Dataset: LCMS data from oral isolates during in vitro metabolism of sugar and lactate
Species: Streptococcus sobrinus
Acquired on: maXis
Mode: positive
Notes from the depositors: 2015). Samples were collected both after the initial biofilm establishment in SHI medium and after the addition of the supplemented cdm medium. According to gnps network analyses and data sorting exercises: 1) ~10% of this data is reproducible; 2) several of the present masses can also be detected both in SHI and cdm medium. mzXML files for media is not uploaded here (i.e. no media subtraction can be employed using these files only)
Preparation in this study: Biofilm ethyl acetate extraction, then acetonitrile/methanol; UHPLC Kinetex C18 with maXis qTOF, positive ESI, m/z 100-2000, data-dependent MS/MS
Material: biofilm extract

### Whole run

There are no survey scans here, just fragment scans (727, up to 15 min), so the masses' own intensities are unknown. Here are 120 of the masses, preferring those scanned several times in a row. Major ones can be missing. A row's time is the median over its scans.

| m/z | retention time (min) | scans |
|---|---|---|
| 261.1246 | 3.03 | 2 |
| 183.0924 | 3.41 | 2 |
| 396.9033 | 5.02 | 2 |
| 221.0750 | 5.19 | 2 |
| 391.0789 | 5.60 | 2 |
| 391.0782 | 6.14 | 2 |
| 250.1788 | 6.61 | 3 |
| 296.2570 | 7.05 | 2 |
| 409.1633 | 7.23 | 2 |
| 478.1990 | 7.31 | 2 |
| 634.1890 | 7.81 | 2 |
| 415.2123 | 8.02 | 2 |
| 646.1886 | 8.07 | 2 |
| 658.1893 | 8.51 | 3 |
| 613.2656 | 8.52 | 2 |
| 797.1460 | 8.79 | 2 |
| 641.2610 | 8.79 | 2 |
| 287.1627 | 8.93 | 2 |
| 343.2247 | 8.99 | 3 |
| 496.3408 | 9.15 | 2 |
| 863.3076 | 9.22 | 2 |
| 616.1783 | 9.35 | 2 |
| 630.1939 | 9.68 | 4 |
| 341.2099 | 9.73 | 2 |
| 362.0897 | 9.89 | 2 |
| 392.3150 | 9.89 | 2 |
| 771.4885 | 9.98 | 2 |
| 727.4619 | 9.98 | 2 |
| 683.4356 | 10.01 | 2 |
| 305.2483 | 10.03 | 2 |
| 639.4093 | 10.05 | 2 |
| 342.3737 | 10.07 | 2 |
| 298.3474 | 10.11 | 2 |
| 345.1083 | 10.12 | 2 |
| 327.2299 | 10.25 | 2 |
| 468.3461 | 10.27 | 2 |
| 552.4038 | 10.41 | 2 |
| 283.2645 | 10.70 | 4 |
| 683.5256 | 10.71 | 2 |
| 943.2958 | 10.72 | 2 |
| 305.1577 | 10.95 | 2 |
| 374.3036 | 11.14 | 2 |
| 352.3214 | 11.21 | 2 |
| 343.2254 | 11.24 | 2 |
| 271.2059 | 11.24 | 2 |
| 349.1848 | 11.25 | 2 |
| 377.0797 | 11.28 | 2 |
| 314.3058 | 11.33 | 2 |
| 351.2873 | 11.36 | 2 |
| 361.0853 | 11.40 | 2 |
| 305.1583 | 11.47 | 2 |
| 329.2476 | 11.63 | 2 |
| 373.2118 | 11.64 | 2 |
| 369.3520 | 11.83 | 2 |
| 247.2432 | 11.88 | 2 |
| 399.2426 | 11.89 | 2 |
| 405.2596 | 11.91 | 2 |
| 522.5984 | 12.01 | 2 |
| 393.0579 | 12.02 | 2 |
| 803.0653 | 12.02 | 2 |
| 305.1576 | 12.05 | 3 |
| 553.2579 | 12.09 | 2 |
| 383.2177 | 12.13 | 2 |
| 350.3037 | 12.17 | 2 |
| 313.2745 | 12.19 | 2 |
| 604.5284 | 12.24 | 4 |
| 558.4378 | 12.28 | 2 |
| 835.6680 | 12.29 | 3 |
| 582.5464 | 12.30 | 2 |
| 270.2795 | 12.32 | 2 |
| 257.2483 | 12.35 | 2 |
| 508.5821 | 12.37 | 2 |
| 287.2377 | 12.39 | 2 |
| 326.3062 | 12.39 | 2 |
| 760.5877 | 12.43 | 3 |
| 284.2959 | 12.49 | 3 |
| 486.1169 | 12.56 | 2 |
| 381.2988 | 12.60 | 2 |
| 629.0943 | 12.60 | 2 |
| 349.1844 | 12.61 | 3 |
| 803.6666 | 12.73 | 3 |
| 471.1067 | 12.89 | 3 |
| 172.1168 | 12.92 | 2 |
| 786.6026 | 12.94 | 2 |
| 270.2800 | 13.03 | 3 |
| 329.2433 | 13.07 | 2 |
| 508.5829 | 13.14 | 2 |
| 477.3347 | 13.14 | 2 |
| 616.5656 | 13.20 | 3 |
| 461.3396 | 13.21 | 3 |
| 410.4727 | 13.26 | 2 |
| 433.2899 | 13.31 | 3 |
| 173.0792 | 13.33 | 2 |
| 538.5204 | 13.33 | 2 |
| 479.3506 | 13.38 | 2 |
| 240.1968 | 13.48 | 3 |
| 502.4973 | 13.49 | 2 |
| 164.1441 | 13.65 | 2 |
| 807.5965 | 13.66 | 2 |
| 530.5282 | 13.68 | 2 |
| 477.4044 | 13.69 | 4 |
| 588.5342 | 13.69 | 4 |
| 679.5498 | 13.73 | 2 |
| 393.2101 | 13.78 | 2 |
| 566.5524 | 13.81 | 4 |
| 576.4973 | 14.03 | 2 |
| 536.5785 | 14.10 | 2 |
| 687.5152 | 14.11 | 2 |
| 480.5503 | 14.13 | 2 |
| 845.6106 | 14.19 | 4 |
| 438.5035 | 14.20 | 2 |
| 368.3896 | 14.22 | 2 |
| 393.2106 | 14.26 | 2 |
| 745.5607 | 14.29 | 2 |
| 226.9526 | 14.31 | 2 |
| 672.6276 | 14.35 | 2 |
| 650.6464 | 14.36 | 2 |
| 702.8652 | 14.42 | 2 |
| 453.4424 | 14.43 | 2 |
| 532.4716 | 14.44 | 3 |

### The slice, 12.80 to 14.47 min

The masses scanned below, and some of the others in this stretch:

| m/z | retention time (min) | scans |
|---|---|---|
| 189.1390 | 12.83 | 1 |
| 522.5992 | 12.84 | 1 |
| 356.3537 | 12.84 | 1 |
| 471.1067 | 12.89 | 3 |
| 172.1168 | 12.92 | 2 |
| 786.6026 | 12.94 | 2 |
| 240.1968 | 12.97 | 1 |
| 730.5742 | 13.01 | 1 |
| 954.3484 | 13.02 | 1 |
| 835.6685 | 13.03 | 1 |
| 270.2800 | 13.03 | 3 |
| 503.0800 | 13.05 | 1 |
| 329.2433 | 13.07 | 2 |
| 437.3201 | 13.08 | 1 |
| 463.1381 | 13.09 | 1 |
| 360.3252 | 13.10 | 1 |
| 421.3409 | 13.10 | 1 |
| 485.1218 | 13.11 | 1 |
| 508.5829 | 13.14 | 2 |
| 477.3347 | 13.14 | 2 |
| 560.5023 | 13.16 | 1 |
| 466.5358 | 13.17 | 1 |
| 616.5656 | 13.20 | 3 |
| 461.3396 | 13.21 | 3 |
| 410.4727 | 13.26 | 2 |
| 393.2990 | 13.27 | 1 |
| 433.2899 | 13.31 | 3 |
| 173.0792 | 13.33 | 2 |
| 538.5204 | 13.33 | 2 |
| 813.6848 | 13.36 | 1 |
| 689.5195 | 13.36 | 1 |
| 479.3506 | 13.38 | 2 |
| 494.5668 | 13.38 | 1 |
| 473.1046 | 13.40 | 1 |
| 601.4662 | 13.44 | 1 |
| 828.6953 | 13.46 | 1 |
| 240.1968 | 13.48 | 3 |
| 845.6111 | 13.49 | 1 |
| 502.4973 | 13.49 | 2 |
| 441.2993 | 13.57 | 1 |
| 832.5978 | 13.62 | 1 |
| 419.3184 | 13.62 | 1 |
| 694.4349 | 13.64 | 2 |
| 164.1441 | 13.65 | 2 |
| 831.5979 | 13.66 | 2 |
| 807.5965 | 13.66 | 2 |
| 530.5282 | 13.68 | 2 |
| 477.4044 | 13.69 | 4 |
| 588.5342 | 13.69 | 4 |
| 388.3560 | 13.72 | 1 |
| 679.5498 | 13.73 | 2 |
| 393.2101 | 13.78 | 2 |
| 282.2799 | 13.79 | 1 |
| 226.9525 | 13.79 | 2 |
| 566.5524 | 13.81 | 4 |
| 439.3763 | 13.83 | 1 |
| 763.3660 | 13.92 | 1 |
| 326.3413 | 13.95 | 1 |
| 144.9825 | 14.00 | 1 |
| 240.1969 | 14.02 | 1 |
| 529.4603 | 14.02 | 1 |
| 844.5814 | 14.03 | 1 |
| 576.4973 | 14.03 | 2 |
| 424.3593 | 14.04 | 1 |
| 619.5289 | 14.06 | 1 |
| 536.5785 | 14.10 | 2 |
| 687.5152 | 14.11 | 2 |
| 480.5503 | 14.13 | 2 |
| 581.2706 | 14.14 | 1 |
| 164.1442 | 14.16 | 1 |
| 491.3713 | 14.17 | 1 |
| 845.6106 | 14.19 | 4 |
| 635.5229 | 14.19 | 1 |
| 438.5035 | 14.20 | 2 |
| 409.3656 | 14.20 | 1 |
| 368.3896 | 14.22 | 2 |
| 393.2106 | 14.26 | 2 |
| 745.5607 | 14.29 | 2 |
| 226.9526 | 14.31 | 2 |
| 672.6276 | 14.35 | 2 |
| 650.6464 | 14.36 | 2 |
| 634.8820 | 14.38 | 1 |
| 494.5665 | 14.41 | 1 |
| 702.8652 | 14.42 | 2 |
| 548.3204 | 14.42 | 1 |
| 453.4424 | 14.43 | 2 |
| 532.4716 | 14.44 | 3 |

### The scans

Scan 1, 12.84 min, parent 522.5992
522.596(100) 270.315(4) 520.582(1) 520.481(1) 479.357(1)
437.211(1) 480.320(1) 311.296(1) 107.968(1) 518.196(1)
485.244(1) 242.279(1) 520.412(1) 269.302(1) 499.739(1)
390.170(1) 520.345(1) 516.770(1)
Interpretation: Ion formula C36H76N+; adduct and structure open.

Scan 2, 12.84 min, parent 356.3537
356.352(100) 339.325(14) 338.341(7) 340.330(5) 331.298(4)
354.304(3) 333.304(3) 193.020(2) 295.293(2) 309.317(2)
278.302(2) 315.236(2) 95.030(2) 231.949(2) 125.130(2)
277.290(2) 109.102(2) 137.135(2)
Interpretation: C22H46NO2+; most likely C22H45NO2 as [M+H]+. No structure assigned.

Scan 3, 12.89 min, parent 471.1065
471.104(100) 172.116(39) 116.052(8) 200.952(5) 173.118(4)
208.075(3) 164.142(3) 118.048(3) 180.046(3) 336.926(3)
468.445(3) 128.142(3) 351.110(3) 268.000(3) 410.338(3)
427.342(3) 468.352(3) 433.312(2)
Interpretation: By mass alone: 128.142 C8H18N+, 118.048 C4H8NO3+.

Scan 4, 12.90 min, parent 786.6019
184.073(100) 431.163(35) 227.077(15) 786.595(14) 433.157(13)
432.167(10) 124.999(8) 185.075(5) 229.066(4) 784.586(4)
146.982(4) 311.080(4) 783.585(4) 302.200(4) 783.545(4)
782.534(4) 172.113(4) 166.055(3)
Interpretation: Ion formula C44H85NO8P+; adduct and structure open.
Peaks:
  786.595 = C44H85NO8P+ precursor
  229.066 = C17H9O+
  124.999 = C2H6O4P+

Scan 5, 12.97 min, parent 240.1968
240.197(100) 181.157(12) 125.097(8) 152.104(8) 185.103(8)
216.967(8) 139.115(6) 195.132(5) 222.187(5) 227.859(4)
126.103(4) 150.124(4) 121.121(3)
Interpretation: Ion formula probably C14H26NO2+. This scan alone may not settle the call.

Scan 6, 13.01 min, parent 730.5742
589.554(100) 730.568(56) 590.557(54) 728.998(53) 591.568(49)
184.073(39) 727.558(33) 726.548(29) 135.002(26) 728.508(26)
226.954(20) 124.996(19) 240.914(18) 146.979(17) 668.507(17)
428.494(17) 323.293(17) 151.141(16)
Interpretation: Ion formula probably C41H81NO7P+. This scan alone may not settle the call.

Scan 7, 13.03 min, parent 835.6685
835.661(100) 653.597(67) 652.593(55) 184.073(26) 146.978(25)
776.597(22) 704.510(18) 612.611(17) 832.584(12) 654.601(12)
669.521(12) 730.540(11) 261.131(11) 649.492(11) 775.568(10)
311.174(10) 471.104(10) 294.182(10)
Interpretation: Tentatively the lipid SM 42:2;O2 (C47H93N2O6P, [M+Na]+).
Peaks:
  835.661 = C47H93N2NaO6P+ precursor
  776.597 = C44H84NNaO6P+ (C3H9N lost)
  649.492 = C37H71NaO5P+

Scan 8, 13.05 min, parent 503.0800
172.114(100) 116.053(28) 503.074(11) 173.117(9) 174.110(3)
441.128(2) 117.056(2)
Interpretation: Candidate ion formulas, none certain: C19H23N2O10S2+ 0.16.

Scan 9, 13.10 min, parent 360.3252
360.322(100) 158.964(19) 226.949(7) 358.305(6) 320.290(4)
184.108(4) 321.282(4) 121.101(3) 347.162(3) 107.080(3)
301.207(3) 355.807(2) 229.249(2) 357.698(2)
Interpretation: Ion formula probably C22H43NNaO+. This ion alone may not settle the call.

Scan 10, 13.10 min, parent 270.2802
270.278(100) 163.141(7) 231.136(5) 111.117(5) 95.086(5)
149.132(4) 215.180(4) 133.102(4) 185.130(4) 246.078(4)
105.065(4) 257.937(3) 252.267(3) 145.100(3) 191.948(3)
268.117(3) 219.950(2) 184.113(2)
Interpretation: Ion formula probably C17H36NO+. This scan alone may not settle the call.

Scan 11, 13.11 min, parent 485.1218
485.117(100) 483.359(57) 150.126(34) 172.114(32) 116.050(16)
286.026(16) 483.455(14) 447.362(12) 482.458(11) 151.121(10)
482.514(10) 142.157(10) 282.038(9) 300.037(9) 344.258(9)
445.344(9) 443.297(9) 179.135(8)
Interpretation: Neutral losses: C8H13NO5 to 282.038. By mass alone: 142.157 C9H20N+.

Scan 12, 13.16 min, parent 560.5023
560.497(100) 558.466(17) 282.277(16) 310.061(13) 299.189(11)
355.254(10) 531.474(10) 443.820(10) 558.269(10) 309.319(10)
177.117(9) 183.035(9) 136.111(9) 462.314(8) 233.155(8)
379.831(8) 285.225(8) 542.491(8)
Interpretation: Ion formula probably C34H67NNaO3+. This ion alone may not settle the call.

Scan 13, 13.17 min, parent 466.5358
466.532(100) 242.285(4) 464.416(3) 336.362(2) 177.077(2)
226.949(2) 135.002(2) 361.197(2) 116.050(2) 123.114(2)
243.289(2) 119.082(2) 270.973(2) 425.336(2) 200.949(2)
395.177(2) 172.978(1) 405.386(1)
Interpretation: Ion formula probably C32H68N+.

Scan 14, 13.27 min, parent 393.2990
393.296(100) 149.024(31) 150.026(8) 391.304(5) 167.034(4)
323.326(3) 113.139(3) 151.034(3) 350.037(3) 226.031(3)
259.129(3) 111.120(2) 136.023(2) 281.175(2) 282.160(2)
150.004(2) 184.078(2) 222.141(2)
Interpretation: Ion formula probably C22H42NaO4+. This scan alone may not settle the call.

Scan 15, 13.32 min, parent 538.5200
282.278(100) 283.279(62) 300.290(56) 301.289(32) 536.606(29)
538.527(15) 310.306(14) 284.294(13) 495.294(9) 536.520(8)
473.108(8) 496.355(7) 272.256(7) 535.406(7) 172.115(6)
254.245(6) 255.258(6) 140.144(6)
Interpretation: Ion formula C34H68NO3+; adduct and structure open.
Peaks:
  310.306 = C20H40NO+
  300.290 = C18H38NO2+
  284.294 = C18H38NO+
  282.278 = C18H36NO+
  272.256 = C16H34NO2+
  254.245 = C16H32NO+
  140.144 = C9H18N+

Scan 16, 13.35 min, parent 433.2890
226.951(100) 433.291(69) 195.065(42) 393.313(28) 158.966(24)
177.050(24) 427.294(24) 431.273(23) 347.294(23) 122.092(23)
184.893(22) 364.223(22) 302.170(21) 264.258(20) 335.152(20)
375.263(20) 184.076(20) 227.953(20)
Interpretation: Ion formula C25H41N2O2S+; adduct and structure open. This scan alone may not settle the call. Much of the strong signal is not assigned to this ion.

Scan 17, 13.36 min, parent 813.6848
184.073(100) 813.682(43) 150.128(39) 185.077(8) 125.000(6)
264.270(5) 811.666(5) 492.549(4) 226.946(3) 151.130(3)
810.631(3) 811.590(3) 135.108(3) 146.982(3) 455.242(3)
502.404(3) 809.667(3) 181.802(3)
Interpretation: C47H94N2O6P+; most likely C47H93N2O6P as [M+H]+. No structure assigned.
Peaks:
  813.682 = C47H94N2O6P+ precursor
  264.270 = C18H34N+
  150.128 = C10H16N+
  125.000 = C2H6O4P+

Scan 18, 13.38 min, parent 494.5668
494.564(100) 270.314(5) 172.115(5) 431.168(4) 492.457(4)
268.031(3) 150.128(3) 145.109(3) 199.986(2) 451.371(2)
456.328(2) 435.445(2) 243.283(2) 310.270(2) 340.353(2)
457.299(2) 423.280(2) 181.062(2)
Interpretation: Ion formula probably C34H72N+.

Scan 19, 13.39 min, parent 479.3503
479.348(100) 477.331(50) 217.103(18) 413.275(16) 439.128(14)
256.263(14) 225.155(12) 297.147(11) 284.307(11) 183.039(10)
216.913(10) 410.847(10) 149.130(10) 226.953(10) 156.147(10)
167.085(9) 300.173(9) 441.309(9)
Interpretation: Not annotated.

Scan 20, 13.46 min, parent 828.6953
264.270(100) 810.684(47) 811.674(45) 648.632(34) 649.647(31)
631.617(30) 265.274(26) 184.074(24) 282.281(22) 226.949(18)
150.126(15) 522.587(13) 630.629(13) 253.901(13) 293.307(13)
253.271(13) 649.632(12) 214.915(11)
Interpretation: C48H94NO9+; most likely C48H93NO9 as [M+H]+. No structure assigned.
Peaks:
  810.684 = C48H92NO8+ (H2O lost)
  649.647 = C43H85O3+
  648.632 = C42H82NO3+
  631.617 = C46H79+
  282.281 = C18H36NO+
  264.270 = C18H34N+
  150.126 = C10H16N+

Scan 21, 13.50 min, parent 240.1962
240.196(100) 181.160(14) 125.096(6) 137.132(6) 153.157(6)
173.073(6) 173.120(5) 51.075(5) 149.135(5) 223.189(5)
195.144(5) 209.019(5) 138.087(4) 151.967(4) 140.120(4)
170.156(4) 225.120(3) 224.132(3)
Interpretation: Ion formula probably C14H26NO2+. This scan alone may not settle the call.

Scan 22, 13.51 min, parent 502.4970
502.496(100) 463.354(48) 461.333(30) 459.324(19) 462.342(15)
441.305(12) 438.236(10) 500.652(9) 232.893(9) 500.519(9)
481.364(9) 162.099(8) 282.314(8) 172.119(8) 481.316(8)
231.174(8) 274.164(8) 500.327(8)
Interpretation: Ion formula probably C32H65NNaO+. This ion alone may not settle the call.

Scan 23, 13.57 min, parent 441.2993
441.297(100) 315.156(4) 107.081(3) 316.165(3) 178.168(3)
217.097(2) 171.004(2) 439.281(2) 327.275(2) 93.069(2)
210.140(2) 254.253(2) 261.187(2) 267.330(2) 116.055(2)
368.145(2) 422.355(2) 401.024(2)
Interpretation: Ion formula C26H42NaO4+; adduct and structure open. This ion alone may not settle the call.

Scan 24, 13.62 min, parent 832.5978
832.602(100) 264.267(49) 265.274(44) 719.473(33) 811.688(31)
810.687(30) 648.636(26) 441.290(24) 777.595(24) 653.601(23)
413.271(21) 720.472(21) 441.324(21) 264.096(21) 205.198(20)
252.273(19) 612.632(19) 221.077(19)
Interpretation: Ion formula probably C47H88KNO6P+. This ion alone may not settle the call.
Peaks:
  832.602 = C47H88KNO6P+ precursor
  777.595 = C45H87KO5P+ (C2HNO lost)
  720.472 = C39H72KNO6P+
  719.473 = C40H73KO6P+
  648.636 = C46H82N+
  264.267 = C18H34N+

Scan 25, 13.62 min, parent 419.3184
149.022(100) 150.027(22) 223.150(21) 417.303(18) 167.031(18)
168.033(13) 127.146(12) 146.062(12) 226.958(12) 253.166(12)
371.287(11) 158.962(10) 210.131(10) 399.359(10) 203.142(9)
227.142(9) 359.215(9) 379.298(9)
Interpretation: Ion formula probably C26H43O4+.

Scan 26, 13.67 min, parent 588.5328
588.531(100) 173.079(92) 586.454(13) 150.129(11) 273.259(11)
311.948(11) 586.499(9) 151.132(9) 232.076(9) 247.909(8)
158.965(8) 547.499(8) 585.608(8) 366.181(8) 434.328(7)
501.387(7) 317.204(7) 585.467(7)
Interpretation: Ion formula probably C36H71NNaO3+. This ion alone may not settle the call.

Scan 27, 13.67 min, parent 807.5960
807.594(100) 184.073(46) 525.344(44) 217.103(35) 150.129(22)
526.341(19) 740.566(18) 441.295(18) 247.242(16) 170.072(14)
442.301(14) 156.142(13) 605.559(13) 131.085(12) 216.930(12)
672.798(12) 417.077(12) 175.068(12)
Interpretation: By mass alone: 150.129 C10H16N+.

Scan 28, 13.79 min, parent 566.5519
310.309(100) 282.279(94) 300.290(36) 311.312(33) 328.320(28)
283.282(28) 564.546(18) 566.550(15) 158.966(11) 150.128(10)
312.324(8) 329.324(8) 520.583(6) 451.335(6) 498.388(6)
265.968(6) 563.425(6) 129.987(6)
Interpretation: C36H72NO3+; most likely C36H71NO3 as [M+H]+. No structure assigned. Class: Fatty Acyls.
Candidates for C36H71NO3 [M+H]+, with the chance of each:
  CCCCCCCCCCCCCCCCCC(=O)NCCOC(=O)CCCCCCCCCCCCCCC (in silico) 0.08
  CCCCCCCCCCCCCCCCCC(=O)OCCNC(=O)CCCCCCCCCCCCCCC (in silico) 0.06
  N-hexadecanoyl-N-(2-hydroxyethyl)octadecanamide, CCCCCCCCCCCCCCCCCC(=O)N(CCO)C(=O)CCCCCCCCCCCCCCC 0.05
  not listed 0.81
Peaks:
  566.550 = C36H72NO3+ precursor
  328.320 = C20H42NO2+
  312.324 = C20H42NO+
  310.309 = C20H40NO+
  300.290 = C18H38NO2+
  282.279 = C18H36NO+
  150.128 = C10H16N+

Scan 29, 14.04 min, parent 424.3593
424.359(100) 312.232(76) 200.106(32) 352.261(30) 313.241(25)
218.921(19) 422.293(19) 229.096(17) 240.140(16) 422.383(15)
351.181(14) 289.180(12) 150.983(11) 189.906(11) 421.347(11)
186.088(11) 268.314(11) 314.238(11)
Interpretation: Candidate ion formulas, none certain: C29H46NO+ 0.34.

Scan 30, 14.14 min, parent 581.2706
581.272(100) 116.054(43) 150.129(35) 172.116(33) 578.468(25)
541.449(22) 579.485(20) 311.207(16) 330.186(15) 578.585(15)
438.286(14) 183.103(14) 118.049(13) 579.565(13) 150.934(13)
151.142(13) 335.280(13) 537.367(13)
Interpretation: By mass alone: 150.129 C10H16N+, 118.049 C4H8NO3+.

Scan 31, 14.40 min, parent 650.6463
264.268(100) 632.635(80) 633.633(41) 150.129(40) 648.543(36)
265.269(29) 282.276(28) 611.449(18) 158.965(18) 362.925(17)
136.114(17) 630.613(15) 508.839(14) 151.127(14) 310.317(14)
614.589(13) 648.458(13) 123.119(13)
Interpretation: Fragments are those of a ceramide. Mass fits Cer 18:1;O2/24:0, C42H83NO3, as [M+H]+. Double-bond positions are not determined.
Peaks:
  632.635 = C42H82NO2+ (H2O lost)
  282.276 = C18H36NO+
  264.268 = C18H34N+
  150.129 = C10H16N+
  136.114 = C9H14N+

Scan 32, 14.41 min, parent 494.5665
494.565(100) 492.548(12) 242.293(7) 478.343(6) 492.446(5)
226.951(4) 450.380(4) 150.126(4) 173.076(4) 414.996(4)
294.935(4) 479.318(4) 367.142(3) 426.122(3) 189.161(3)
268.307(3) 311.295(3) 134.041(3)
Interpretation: Ion formula probably C34H72N+.

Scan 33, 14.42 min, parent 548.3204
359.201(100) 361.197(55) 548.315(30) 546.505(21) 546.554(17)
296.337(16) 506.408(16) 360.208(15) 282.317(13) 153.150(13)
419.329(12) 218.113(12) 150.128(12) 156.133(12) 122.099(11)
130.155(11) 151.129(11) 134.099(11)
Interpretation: No annotation.

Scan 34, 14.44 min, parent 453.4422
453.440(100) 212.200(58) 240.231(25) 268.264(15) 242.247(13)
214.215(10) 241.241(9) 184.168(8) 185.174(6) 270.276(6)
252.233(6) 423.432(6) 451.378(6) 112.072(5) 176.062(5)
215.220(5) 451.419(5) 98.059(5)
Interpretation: Candidate ion formulas, none certain: C28H57N2O2+ 0.33.

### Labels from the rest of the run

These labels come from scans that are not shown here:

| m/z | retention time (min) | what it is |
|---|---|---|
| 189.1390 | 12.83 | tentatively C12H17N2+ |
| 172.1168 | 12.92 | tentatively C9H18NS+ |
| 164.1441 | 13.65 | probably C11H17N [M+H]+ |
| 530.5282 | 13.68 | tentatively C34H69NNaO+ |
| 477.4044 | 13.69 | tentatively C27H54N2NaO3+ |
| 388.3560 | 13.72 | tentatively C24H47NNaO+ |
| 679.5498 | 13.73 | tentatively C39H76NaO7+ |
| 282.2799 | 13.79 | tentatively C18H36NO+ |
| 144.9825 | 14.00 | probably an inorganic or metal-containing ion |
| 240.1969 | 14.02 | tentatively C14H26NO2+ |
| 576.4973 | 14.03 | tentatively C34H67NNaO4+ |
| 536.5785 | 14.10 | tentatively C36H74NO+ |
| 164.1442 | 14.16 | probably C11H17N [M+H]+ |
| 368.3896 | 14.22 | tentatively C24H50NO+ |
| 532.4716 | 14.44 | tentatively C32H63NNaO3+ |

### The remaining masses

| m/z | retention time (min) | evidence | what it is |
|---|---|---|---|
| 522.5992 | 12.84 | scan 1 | probably C36H76N+ |
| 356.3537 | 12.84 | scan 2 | probably C22H45NO2 [M+H]+ |
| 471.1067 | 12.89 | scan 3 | unlabelled |
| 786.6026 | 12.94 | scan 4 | C44H85NO8P+ |
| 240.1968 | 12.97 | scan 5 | tentatively C14H26NO2+ |
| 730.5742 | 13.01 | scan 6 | tentatively C41H81NO7P+ |
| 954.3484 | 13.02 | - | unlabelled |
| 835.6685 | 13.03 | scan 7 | tentatively SM 42:2;O2, C47H93N2O6P [M+Na]+ |
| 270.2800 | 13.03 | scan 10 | tentatively C17H36NO+ |
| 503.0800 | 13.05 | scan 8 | unlabelled |
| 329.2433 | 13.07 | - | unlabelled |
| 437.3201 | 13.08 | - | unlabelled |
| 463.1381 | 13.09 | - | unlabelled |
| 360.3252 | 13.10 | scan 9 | tentatively C22H43NNaO+ |
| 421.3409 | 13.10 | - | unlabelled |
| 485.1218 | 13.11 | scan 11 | unlabelled |
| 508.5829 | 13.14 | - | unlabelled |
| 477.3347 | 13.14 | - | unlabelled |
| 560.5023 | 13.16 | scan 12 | tentatively C34H67NNaO3+ |
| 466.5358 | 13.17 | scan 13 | tentatively C32H68N+ |
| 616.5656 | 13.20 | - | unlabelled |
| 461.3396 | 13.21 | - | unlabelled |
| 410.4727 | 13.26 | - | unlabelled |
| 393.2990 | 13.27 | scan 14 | tentatively C22H42NaO4+ |
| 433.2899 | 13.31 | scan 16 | probably C25H41N2O2S+ (the spectrum may be mixed) |
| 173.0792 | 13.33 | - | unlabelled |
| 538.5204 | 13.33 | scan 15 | C34H68NO3+ |
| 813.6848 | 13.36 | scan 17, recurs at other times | probably C47H93N2O6P [M+H]+ (perhaps background, or a peak's tail) |
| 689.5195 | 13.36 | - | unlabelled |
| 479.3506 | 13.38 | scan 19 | unlabelled |
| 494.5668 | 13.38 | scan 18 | tentatively C34H72N+ |
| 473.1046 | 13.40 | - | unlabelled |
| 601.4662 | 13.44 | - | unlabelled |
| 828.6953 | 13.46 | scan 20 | probably C48H93NO9 [M+H]+ |
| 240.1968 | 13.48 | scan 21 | tentatively C14H26NO2+ |
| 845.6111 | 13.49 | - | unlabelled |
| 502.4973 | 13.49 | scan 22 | tentatively C32H65NNaO+ |
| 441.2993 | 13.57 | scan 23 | probably C26H42NaO4+ |
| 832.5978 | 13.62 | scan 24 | tentatively C47H88KNO6P+ |
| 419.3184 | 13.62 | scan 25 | tentatively C26H43O4+ |
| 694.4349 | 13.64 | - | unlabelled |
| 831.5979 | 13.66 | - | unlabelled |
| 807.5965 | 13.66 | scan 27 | unlabelled |
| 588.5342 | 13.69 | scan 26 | tentatively C36H71NNaO3+ |
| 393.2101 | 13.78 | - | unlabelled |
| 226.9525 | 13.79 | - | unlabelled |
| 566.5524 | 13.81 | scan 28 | probably C36H71NO3 [M+H]+ |
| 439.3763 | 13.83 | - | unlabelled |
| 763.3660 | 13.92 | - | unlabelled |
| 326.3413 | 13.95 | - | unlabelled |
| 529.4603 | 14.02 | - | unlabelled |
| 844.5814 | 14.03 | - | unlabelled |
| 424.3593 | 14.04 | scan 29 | unlabelled |
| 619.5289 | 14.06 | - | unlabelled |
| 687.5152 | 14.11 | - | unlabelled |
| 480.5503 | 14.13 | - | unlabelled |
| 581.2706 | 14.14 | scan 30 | unlabelled |
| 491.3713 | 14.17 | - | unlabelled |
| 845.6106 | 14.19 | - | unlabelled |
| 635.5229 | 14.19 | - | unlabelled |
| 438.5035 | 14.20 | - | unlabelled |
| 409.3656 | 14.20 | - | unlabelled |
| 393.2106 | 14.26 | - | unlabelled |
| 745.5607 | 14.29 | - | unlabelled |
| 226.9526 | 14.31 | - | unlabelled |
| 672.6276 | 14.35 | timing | probably [M+Na]+ of the molecule that gives 650.6464 (Cer 18:1;O2/24:0) |
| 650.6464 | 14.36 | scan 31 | Cer 18:1;O2/24:0, C42H83NO3 [M+H]+ |
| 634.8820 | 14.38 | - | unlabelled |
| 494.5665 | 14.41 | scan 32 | tentatively C34H72N+ |
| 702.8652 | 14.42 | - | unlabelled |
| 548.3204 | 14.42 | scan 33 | unlabelled |
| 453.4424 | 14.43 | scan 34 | unlabelled |

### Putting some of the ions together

- At 14.36 min, 2 masses probably come from one molecule, Cer 18:1;O2/24:0 (C42H83NO3): 650.6464 [M+H]+ and 672.6276 [M+Na]+.